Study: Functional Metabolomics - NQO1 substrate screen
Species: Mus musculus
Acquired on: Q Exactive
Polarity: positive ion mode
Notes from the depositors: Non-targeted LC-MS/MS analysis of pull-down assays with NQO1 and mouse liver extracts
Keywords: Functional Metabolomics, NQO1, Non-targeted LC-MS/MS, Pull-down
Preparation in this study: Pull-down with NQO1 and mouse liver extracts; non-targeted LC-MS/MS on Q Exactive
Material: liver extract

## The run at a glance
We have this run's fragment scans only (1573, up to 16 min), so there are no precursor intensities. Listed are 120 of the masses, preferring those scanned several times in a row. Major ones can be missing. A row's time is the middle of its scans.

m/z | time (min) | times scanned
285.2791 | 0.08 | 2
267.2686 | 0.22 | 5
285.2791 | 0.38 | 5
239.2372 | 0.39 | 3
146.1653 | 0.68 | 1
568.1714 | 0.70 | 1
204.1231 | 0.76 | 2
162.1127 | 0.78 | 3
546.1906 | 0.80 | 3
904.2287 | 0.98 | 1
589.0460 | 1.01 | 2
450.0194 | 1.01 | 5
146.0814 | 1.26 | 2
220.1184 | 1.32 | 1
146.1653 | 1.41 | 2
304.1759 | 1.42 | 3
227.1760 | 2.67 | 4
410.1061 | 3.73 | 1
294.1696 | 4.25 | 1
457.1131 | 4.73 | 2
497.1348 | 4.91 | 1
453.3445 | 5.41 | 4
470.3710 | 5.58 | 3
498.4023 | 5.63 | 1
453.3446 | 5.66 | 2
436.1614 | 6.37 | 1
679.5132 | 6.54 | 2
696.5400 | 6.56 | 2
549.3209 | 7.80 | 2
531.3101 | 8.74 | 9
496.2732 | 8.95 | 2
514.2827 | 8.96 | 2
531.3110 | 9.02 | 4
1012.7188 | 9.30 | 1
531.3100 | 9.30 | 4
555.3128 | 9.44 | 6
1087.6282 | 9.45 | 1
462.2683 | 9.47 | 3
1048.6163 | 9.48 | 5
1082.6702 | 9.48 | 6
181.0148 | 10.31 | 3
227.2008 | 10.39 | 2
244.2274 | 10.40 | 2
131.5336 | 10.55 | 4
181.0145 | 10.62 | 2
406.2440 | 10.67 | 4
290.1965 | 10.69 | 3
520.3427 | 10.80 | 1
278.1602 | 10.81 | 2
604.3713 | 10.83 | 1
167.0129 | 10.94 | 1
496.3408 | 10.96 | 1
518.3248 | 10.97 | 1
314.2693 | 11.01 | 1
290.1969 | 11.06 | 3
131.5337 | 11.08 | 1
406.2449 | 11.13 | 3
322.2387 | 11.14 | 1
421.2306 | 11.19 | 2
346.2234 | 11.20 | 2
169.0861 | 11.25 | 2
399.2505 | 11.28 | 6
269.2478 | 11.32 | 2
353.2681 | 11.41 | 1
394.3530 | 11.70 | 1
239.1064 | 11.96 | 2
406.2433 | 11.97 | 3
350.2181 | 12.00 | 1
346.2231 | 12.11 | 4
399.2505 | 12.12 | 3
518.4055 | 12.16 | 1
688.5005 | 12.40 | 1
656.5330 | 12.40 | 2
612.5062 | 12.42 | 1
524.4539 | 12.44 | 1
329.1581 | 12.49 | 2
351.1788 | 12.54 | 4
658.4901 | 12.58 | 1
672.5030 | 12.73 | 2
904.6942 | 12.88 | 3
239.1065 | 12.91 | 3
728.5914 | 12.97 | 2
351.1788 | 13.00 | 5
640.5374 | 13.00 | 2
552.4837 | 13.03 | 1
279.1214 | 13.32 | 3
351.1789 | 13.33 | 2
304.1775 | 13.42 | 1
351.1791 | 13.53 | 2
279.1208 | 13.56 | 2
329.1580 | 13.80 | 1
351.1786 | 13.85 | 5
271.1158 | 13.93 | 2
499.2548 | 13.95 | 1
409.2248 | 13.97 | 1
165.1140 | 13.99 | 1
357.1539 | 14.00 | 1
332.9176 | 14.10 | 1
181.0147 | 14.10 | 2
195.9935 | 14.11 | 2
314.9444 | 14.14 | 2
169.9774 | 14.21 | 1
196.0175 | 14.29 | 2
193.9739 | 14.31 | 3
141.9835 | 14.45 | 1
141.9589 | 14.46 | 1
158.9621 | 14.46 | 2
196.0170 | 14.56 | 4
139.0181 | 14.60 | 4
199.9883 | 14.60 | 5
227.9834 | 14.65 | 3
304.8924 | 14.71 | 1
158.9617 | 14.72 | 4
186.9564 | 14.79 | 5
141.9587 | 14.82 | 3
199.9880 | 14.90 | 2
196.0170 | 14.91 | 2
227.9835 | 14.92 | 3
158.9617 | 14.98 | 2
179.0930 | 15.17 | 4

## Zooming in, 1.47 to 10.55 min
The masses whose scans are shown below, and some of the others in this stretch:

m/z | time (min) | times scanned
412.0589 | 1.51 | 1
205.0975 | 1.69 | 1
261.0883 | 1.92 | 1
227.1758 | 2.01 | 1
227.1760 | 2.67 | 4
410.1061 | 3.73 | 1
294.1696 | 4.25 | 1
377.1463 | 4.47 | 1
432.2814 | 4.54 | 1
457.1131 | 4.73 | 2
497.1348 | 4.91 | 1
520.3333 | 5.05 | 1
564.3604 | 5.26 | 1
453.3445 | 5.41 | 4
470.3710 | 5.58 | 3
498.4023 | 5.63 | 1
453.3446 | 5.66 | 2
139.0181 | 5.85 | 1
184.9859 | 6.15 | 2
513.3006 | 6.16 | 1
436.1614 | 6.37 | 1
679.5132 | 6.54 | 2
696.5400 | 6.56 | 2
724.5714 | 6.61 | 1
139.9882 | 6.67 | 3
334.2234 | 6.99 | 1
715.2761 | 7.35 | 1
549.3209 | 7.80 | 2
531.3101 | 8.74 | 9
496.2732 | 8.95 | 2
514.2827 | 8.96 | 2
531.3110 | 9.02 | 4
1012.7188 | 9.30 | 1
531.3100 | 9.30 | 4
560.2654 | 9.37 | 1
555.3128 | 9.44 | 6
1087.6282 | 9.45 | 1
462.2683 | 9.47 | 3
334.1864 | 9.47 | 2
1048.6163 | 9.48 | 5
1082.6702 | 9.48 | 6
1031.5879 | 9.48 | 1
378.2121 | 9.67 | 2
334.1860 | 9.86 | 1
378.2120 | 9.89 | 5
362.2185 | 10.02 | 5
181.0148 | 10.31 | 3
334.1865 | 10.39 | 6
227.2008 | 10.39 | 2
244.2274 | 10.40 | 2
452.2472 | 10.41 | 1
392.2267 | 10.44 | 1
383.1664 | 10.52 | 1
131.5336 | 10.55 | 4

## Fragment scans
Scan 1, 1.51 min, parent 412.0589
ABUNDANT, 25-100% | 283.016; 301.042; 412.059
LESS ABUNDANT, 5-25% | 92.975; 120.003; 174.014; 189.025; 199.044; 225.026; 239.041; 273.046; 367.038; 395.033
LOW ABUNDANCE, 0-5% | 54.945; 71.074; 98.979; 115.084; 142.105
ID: Neutral losses: CH3NO to 367.038, C5H7NO3 to 283.016.

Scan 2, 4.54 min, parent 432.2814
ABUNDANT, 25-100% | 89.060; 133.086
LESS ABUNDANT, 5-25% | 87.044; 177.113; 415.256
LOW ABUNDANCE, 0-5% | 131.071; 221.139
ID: [M+NH4]+ of C18H38O10, probably Nonaethylene glycol, OCCOCCOCCOCCOCCOCCOCCOCCOCCO.
Assigned peaks: 87.044 C4H7O2+; 89.060 C4H9O2+; 133.086 C6H13O3+; 177.113 C8H17O4+; 415.256 C18H39O10+
Chance of each structure for C18H38O10 [M+NH4]+: Nonaethylene glycol, OCCOCCOCCOCCOCCOCCOCCOCCOCCO, p=0.88; not listed, p=0.12

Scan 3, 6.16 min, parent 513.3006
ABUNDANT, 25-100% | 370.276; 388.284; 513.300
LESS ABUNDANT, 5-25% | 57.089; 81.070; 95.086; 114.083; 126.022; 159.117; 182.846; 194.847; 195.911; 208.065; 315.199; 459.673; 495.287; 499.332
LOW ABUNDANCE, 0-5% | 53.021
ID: Tentative composition C26H45N2O6S+.
Assigned peaks: 81.070 C6H9+; 95.086 C7H11+; 126.022 C2H8NO3S+; 159.117 C12H15+; 208.065 C7H14NO4S+; 315.199 C17H31O3S+; 388.284 C24H38NO3+; 495.287 C26H43N2O5S+; 513.300 precursor

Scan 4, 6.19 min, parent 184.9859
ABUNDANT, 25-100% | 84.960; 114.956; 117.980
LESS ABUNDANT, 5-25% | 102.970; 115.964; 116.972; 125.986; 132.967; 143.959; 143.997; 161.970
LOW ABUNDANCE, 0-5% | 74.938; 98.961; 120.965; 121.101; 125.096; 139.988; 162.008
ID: Reads as inorganic or metal-containing ion.

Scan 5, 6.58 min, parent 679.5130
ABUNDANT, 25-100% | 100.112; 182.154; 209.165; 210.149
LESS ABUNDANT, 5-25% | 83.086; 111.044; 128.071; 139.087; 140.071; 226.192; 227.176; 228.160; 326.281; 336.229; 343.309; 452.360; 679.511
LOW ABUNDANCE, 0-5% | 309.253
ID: Tentatively O=C1CCCCC(=O)NCCCCCCNC(=O)CCCCC(=O)NCCCCCCNC(=O)CCCCC(=O)NCCCCCCN1 or a related isomer (C36H66N6O6, [M+H]+). Likely class: Lactams.
Assigned peaks: 83.086 C6H11+; 100.112 C6H14N+; 111.044 C6H7O2+; 128.071 C6H10NO2+; 139.087 C7H11N2O+; 140.071 C7H10NO2+; 182.154 C11H20NO+; 209.165 C12H21N2O+; 210.149 C12H20NO2+; 226.192 C12H24N3O+; 227.176 C12H23N2O2+; 228.160 C12H22NO3+; 309.253 C18H33N2O2+; 326.281 C18H36N3O2+; 336.229 C18H30N3O3+; 452.360 C24H46N5O3+; 679.511 precursor
Chance of each structure for C36H66N6O6 [M+H]+: O=C1CCCCC(=O)NCCCCCCNC(=O)CCCCC(=O)NCCCCCCNC(=O)CCCCC(=O)NCCCCCCN1, p=0.35; not listed, p=0.65

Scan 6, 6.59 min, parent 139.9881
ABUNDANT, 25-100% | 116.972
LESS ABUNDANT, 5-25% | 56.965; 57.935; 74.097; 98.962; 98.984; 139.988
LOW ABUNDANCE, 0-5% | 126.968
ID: Reads as inorganic or metal-containing ion. This scan alone may not settle the call.

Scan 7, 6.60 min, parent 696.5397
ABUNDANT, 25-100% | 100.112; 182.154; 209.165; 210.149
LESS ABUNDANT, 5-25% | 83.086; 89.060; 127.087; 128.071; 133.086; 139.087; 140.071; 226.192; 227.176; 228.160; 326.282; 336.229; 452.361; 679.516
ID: Elutes with scan 5, and the two masses fit one molecule, C36H66N6O6, as [M+H]+ there and [M+NH4]+ here. That would make the ion C36H70N7O6+.
Assigned peaks: 83.086 C6H11+; 100.112 C6H14N+; 127.087 C6H11N2O+; 128.071 C6H10NO2+; 139.087 C7H11N2O+; 140.071 C7H10NO2+; 182.154 C11H20NO+; 209.165 C12H21N2O+; 210.149 C12H20NO2+; 226.192 C12H24N3O+; 227.176 C12H23N2O2+; 228.160 C12H22NO3+; 326.282 C18H36N3O2+; 336.229 C18H30N3O3+; 452.361 C24H46N5O3+; 679.516 C36H67N6O6+

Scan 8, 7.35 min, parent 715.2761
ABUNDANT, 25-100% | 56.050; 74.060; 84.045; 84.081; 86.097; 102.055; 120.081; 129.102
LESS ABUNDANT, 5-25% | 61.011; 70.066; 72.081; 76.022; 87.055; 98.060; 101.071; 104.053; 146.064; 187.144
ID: Fragments with one fitting formula: 120.081 C8H10N+, 102.055 C4H8NO2+, 101.071 C4H9N2O+, 87.055 C3H7N2O+, 86.097 C5H12N+, 84.081 C5H10N+, 84.045 C4H6NO+, 74.060 C3H8NO+, 72.081 C4H10N+, 70.066 C4H8N+, 56.050 C3H6N+.

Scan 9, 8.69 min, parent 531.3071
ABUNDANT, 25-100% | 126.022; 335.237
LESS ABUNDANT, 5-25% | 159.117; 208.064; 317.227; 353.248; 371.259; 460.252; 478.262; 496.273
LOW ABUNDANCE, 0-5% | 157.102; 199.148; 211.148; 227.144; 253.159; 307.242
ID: Tentative composition C26H47N2O7S+.
Assigned peaks: 126.022 C2H8NO3S+; 159.117 C12H15+; 208.064 C7H14NO4S+; 227.144 C16H19O+; 371.259 C24H35O3+; 460.252 C26H38NO4S+; 478.262 C26H40NO5S+; 496.273 C26H42NO6S+
Chance of each structure for C26H43NO7S [M+NH4]+: CC(CCC(=O)NCCS(=O)(=O)O)C1CCC2C3C(=O)C(O)C4CC(O)CCC4(C)C3CCC12C (in silico), p=0.14; not listed, p=0.86

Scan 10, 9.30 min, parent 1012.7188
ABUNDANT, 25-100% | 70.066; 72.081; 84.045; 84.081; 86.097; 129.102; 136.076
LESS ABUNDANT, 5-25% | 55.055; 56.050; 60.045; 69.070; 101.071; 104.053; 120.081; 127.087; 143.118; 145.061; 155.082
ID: Fragments with one fitting formula: 155.082 C7H11N2O2+, 145.061 C5H9N2O3+, 120.081 C8H10N+, 101.071 C4H9N2O+, 86.097 C5H12N+, 84.081 C5H10N+, 84.045 C4H6NO+, 72.081 C4H10N+, 70.066 C4H8N+, 69.070 C5H9+, 60.045 C2H6NO+, 56.050 C3H6N+, 55.055 C4H7+.

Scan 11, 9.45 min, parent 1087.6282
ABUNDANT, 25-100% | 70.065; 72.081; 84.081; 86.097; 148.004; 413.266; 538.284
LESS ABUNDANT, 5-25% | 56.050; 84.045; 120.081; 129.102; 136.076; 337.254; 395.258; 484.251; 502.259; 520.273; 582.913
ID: Fragments with one fitting formula: 120.081 C8H10N+, 86.097 C5H12N+, 84.081 C5H10N+, 84.045 C4H6NO+, 72.081 C4H10N+, 70.065 C4H8N+, 56.050 C3H6N+.

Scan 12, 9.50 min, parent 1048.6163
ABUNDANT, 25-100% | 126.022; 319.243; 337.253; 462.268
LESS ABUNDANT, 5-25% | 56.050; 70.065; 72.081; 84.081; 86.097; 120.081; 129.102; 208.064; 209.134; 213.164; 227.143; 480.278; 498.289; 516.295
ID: Ion formula C52H94N3O14S2+; adduct and structure open. Another ion of the same compound would help confirm this.
Assigned peaks: 56.050 C3H6N+; 70.065 C4H8N+; 72.081 C4H10N+; 84.081 C5H10N+; 86.097 C5H12N+; 120.081 C8H10N+; 126.022 C2H8NO3S+; 129.102 C6H13N2O+; 208.064 C7H14NO4S+; 209.134 C16H17+; 213.164 C16H21+; 227.143 C16H19O+

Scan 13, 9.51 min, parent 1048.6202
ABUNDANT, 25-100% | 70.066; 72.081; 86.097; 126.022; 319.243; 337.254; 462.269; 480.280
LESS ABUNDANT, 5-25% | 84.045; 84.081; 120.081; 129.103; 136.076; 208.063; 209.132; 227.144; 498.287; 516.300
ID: Ion formula C52H94N3O14S2+; adduct and structure open. Another ion of the same compound would help confirm this.
Assigned peaks: 70.066 C4H8N+; 72.081 C4H10N+; 84.045 C4H6NO+; 84.081 C5H10N+; 86.097 C5H12N+; 120.081 C8H10N+; 126.022 C2H8NO3S+; 129.103 C6H13N2O+; 136.076 C8H10NO+; 227.144 C16H19O+

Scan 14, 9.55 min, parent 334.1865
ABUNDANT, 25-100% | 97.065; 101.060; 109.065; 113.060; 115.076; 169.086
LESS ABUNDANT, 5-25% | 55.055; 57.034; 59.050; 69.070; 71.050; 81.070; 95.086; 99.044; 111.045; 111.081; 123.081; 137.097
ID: Likely formula C15H24O7 ([M+NH4]+, ion C15H28NO7+).
Assigned peaks: 55.055 C4H7+; 57.034 C3H5O+; 59.050 C3H7O+; 69.070 C5H9+; 71.050 C4H7O+; 81.070 C6H9+; 95.086 C7H11+; 97.065 C6H9O+; 99.044 C5H7O2+; 101.060 C5H9O2+; 109.065 C7H9O+; 111.045 C6H7O2+; 111.081 C7H11O+; 113.060 C6H9O2+; 115.076 C6H11O2+; 169.086 C9H13O3+

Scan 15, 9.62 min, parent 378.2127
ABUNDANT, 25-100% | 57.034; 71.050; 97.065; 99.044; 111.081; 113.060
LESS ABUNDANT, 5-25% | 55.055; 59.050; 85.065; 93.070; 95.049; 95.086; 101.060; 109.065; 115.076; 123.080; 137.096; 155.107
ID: Ion formula C17H32NO8+; adduct and structure open.
Assigned peaks: 55.055 C4H7+; 57.034 C3H5O+; 59.050 C3H7O+; 71.050 C4H7O+; 85.065 C5H9O+; 93.070 C7H9+; 95.049 C6H7O+; 95.086 C7H11+; 97.065 C6H9O+; 99.044 C5H7O2+; 101.060 C5H9O2+; 109.065 C7H9O+; 111.081 C7H11O+; 113.060 C6H9O2+; 115.076 C6H11O2+; 155.107 C9H15O2+
Chance of each structure for C17H28O8 [M+NH4]+: C(OCC(COCC1CO1)(COCC1CO1)COCC1CO1)C1CO1, p=0.23; not listed, p=0.77

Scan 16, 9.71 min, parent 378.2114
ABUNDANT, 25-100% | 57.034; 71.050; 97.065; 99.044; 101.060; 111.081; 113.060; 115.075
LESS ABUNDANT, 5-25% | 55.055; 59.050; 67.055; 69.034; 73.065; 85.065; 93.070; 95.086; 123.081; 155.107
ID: Ion formula C17H32NO8+; adduct and structure open.
Assigned peaks: 55.055 C4H7+; 57.034 C3H5O+; 59.050 C3H7O+; 67.055 C5H7+; 69.034 C4H5O+; 71.050 C4H7O+; 73.065 C4H9O+; 85.065 C5H9O+; 93.070 C7H9+; 95.086 C7H11+; 97.065 C6H9O+; 99.044 C5H7O2+; 101.060 C5H9O2+; 111.081 C7H11O+; 113.060 C6H9O2+; 115.075 C6H11O2+; 155.107 C9H15O2+
Chance of each structure for C17H28O8 [M+NH4]+: C(OCC(COCC1CO1)(COCC1CO1)COCC1CO1)C1CO1, p=0.23; not listed, p=0.77

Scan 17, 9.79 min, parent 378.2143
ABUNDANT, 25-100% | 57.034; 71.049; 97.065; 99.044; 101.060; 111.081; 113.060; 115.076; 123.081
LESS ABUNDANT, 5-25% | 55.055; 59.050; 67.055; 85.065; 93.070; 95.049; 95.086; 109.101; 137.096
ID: Ion formula C17H32NO8+; adduct and structure open.
Assigned peaks: 55.055 C4H7+; 57.034 C3H5O+; 59.050 C3H7O+; 67.055 C5H7+; 71.049 C4H7O+; 85.065 C5H9O+; 93.070 C7H9+; 95.049 C6H7O+; 95.086 C7H11+; 97.065 C6H9O+; 99.044 C5H7O2+; 101.060 C5H9O2+; 109.101 C8H13+; 111.081 C7H11O+; 113.060 C6H9O2+; 115.076 C6H11O2+
Chance of each structure for C17H28O8 [M+NH4]+: C(OCC(COCC1CO1)(COCC1CO1)COCC1CO1)C1CO1, p=0.13; not listed, p=0.87

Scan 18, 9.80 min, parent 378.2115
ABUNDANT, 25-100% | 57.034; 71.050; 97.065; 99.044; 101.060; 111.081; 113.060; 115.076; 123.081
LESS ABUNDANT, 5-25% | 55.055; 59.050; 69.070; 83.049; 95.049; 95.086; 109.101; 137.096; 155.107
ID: Ion formula C17H32NO8+; adduct and structure open.
Assigned peaks: 55.055 C4H7+; 57.034 C3H5O+; 59.050 C3H7O+; 69.070 C5H9+; 71.050 C4H7O+; 83.049 C5H7O+; 95.049 C6H7O+; 95.086 C7H11+; 97.065 C6H9O+; 99.044 C5H7O2+; 101.060 C5H9O2+; 109.101 C8H13+; 111.081 C7H11O+; 113.060 C6H9O2+; 115.076 C6H11O2+; 155.107 C9H15O2+
Chance of each structure for C17H28O8 [M+NH4]+: C(OCC(COCC1CO1)(COCC1CO1)COCC1CO1)C1CO1, p=0.13; not listed, p=0.87

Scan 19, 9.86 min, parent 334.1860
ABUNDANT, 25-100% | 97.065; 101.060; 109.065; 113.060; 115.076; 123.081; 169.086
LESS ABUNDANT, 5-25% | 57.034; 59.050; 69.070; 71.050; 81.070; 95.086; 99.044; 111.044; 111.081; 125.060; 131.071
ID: Likely formula C15H24O7 ([M+NH4]+, ion C15H28NO7+).
Assigned peaks: 57.034 C3H5O+; 59.050 C3H7O+; 69.070 C5H9+; 71.050 C4H7O+; 81.070 C6H9+; 95.086 C7H11+; 97.065 C6H9O+; 99.044 C5H7O2+; 101.060 C5H9O2+; 109.065 C7H9O+; 111.044 C6H7O2+; 111.081 C7H11O+; 113.060 C6H9O2+; 115.076 C6H11O2+; 125.060 C7H9O2+; 131.071 C6H11O3+; 169.086 C9H13O3+

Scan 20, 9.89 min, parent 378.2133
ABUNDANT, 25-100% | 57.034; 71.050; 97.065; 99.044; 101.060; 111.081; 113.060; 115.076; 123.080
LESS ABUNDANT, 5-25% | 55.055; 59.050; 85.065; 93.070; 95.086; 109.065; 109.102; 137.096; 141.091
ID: Ion formula C17H32NO8+; adduct and structure open.
Assigned peaks: 55.055 C4H7+; 57.034 C3H5O+; 59.050 C3H7O+; 71.050 C4H7O+; 85.065 C5H9O+; 93.070 C7H9+; 95.086 C7H11+; 97.065 C6H9O+; 99.044 C5H7O2+; 101.060 C5H9O2+; 109.065 C7H9O+; 109.102 C8H13+; 111.081 C7H11O+; 113.060 C6H9O2+; 115.076 C6H11O2+; 141.091 C8H13O2+
Chance of each structure for C17H28O8 [M+NH4]+: C(OCC(COCC1CO1)(COCC1CO1)COCC1CO1)C1CO1, p=0.23; not listed, p=0.77

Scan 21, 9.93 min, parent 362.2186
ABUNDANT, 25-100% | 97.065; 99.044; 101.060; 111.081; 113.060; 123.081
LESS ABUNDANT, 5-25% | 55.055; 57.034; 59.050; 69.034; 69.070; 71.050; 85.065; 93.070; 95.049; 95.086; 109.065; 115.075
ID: Likely formula C17H28O7 ([M+NH4]+, ion C17H32NO7+).
Assigned peaks: 55.055 C4H7+; 57.034 C3H5O+; 59.050 C3H7O+; 69.034 C4H5O+; 69.070 C5H9+; 71.050 C4H7O+; 85.065 C5H9O+; 93.070 C7H9+; 95.049 C6H7O+; 95.086 C7H11+; 97.065 C6H9O+; 99.044 C5H7O2+; 101.060 C5H9O2+; 109.065 C7H9O+; 111.081 C7H11O+; 113.060 C6H9O2+; 115.075 C6H11O2+

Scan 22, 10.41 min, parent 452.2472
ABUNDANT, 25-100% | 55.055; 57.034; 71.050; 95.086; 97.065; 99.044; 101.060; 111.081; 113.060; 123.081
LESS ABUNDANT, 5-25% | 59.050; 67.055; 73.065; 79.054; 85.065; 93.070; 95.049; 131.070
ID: Ranked ion formulas (unconfirmed): C24H38NO5S+ 0.76; C20H38NO10+ 0.24. Assuming C24H38NO5S+: peaks explained: 131.070 C6H11O3+, 113.060 C6H9O2+, 111.081 C7H11O+, 101.060 C5H9O2+, 99.044 C5H7O2+, 97.065 C6H9O+, 95.086 C7H11+, 95.049 C6H7O+, 93.070 C7H9+, 85.065 C5H9O+, 79.054 C6H7+, 73.065 C4H9O+, 71.050 C4H7O+, 67.055 C5H7+, 59.050 C3H7O+, 57.034 C3H5O+, 55.055 C4H7+.

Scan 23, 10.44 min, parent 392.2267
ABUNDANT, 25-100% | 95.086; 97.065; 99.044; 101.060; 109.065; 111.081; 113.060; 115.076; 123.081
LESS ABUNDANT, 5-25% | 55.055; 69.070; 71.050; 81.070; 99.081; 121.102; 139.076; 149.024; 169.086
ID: Tentative composition C18H34NO8+.
Assigned peaks: 55.055 C4H7+; 69.070 C5H9+; 71.050 C4H7O+; 81.070 C6H9+; 95.086 C7H11+; 97.065 C6H9O+; 99.044 C5H7O2+; 99.081 C6H11O+; 101.060 C5H9O2+; 109.065 C7H9O+; 111.081 C7H11O+; 113.060 C6H9O2+; 115.076 C6H11O2+; 139.076 C8H11O2+; 149.024 C8H5O3+; 169.086 C9H13O3+

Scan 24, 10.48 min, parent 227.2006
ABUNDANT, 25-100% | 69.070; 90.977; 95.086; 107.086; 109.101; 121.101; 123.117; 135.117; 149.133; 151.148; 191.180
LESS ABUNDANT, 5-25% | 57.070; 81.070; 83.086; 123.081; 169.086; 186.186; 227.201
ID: Likely formula C14H26O2 ([M+H]+, ion C14H27O2+).
Assigned peaks: 57.070 C4H9+; 69.070 C5H9+; 81.070 C6H9+; 83.086 C6H11+; 95.086 C7H11+; 107.086 C8H11+; 109.101 C8H13+; 123.117 C9H15+; 149.133 C11H17+; 151.148 C11H19+; 191.180 C14H23+; 227.201 precursor

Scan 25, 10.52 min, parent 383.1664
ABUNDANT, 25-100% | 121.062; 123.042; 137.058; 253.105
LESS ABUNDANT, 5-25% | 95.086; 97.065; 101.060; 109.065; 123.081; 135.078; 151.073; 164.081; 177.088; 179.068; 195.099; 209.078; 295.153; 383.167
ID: Likely formula C17H28O8 ([M+Na]+, ion C17H28NaO8+).
Assigned peaks: 95.086 C7H11+; 97.065 C6H9O+; 101.060 C5H9O2+; 109.065 C7H9O+; 121.062 C6H10NaO+; 123.042 C5H8NaO2+; 135.078 C7H12NaO+; 137.058 C6H10NaO2+; 151.073 C7H12NaO2+; 177.088 C9H14NaO2+; 179.068 C8H12NaO3+; 195.099 C9H16NaO3+; 209.078 C9H14NaO4+; 253.105 C11H18NaO5+; 295.153 C14H24NaO5+; 383.167 precursor

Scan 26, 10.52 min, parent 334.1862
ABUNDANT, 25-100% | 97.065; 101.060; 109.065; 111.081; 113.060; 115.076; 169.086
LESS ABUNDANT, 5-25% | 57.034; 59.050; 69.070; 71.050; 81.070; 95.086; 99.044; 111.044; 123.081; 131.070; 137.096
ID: Likely formula C15H24O7 ([M+NH4]+, ion C15H28NO7+).
Assigned peaks: 57.034 C3H5O+; 59.050 C3H7O+; 69.070 C5H9+; 71.050 C4H7O+; 81.070 C6H9+; 95.086 C7H11+; 97.065 C6H9O+; 99.044 C5H7O2+; 101.060 C5H9O2+; 109.065 C7H9O+; 111.044 C6H7O2+; 111.081 C7H11O+; 113.060 C6H9O2+; 115.076 C6H11O2+; 131.070 C6H11O3+; 169.086 C9H13O3+

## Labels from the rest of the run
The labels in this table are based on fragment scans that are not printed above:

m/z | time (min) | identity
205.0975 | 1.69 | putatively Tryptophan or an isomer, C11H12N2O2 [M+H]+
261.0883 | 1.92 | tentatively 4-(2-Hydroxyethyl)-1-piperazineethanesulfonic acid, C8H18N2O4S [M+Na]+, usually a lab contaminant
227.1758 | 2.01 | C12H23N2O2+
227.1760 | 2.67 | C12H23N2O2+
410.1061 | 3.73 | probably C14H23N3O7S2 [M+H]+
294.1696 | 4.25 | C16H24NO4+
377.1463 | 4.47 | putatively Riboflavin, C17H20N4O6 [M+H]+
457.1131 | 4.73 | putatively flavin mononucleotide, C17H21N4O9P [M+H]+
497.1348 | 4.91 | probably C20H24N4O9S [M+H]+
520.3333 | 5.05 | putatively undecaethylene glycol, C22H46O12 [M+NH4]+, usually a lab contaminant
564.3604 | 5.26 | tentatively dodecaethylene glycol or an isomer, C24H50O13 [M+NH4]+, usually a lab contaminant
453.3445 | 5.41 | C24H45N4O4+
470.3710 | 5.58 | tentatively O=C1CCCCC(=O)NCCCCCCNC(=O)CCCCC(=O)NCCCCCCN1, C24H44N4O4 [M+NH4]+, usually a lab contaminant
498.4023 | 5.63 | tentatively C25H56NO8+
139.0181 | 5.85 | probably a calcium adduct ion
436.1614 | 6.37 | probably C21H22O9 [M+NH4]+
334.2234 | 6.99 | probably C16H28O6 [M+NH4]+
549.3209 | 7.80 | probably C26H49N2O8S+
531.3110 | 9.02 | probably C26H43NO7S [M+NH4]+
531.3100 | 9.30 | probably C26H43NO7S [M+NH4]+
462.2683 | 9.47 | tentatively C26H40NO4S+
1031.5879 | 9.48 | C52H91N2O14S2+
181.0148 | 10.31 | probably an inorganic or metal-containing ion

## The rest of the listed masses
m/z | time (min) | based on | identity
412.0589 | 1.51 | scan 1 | no label
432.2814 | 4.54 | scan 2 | likely Nonaethylene glycol, C18H38O10 [M+NH4]+, usually a lab contaminant
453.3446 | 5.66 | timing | probably [M+H]+ of the molecule that gives 470.3710 (tentatively O=C1CCCCC(=O)NCCCCCCNC(=O)CCCCC(=O)NCCCCCCN1), usually a lab contaminant
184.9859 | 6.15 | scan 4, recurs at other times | probably an inorganic or metal-containing ion (perhaps background, or a peak's tail)
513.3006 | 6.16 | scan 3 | tentatively C26H45N2O6S+
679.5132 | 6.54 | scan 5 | tentatively O=C1CCCCC(=O)NCCCCCCNC(=O)CCCCC(=O)NCCCCCCNC(=O)CCCCC(=O)NCCCCCCN1 or an isomer, C36H66N6O6 [M+H]+, usually a lab contaminant
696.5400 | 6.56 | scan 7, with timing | probably [M+NH4]+ of the molecule that gives 679.5132 (C36H66N6O6), usually a lab contaminant
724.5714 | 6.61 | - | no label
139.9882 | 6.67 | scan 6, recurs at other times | probably an inorganic or metal-containing ion (perhaps background, or a peak's tail)
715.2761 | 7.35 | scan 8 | no label
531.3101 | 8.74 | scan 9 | tentatively C26H47N2O7S+
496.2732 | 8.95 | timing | probably [M+H-H2O]+ of the molecule that gives 531.3110 (C26H43NO7S)
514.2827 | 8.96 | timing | probably [M+H]+ of the molecule that gives 531.3110 (C26H43NO7S)
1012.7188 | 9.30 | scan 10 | no label
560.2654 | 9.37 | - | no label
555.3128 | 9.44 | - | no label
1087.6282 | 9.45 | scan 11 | no label
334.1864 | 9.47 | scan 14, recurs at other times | probably C15H24O7 [M+NH4]+ (perhaps background, or a peak's tail)
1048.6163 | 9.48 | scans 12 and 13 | probably C52H94N3O14S2+
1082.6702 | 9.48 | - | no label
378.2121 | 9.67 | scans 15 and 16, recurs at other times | C17H32NO8+ (perhaps background, or a peak's tail)
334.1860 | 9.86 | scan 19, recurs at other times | probably C15H24O7 [M+NH4]+ (perhaps background, or a peak's tail)
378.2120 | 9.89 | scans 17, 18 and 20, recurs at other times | C17H32NO8+ (perhaps background, or a peak's tail)
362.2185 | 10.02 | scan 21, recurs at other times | probably C17H28O7 [M+NH4]+ (perhaps background, or a peak's tail)
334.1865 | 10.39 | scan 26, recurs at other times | probably C15H24O7 [M+NH4]+ (perhaps background, or a peak's tail)
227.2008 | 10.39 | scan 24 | probably C14H26O2 [M+H]+
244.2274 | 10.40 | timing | probably [M+NH4]+ of the molecule that gives 227.2008 (C14H26O2)
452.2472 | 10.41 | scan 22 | no label
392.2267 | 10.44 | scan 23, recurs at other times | tentatively C18H34NO8+ (perhaps background, or a peak's tail)
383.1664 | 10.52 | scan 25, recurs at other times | probably C17H28O8 [M+Na]+ (perhaps background, or a peak's tail)
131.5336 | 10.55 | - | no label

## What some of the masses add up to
- At 5.58 min, 2 masses probably come from one molecule, tentatively O=C1CCCCC(=O)NCCCCCCNC(=O)CCCCC(=O)NCCCCCCN1 (C24H44N4O4), usually a lab contaminant: 470.3710 [M+NH4]+ and 453.3446 [M+H]+.
- At 6.54 min, 2 masses probably come from one molecule, tentatively O=C1CCCCC(=O)NCCCCCCNC(=O)CCCCC(=O)NCCCCCCNC(=O)CCCCC(=O)NCCCCCCN1 or an isomer (C36H66N6O6), usually a lab contaminant: 679.5132 [M+H]+ and 696.5400 [M+NH4]+.
- At 9.02 min, 3 masses probably come from one molecule, C26H43NO7S: 531.3110 [M+NH4]+, 514.2827 [M+H]+ and 496.2732 [M+H-H2O]+.
- At 10.39 min, 2 masses probably come from one molecule, C14H26O2: 227.2008 [M+H]+ and 244.2274 [M+NH4]+.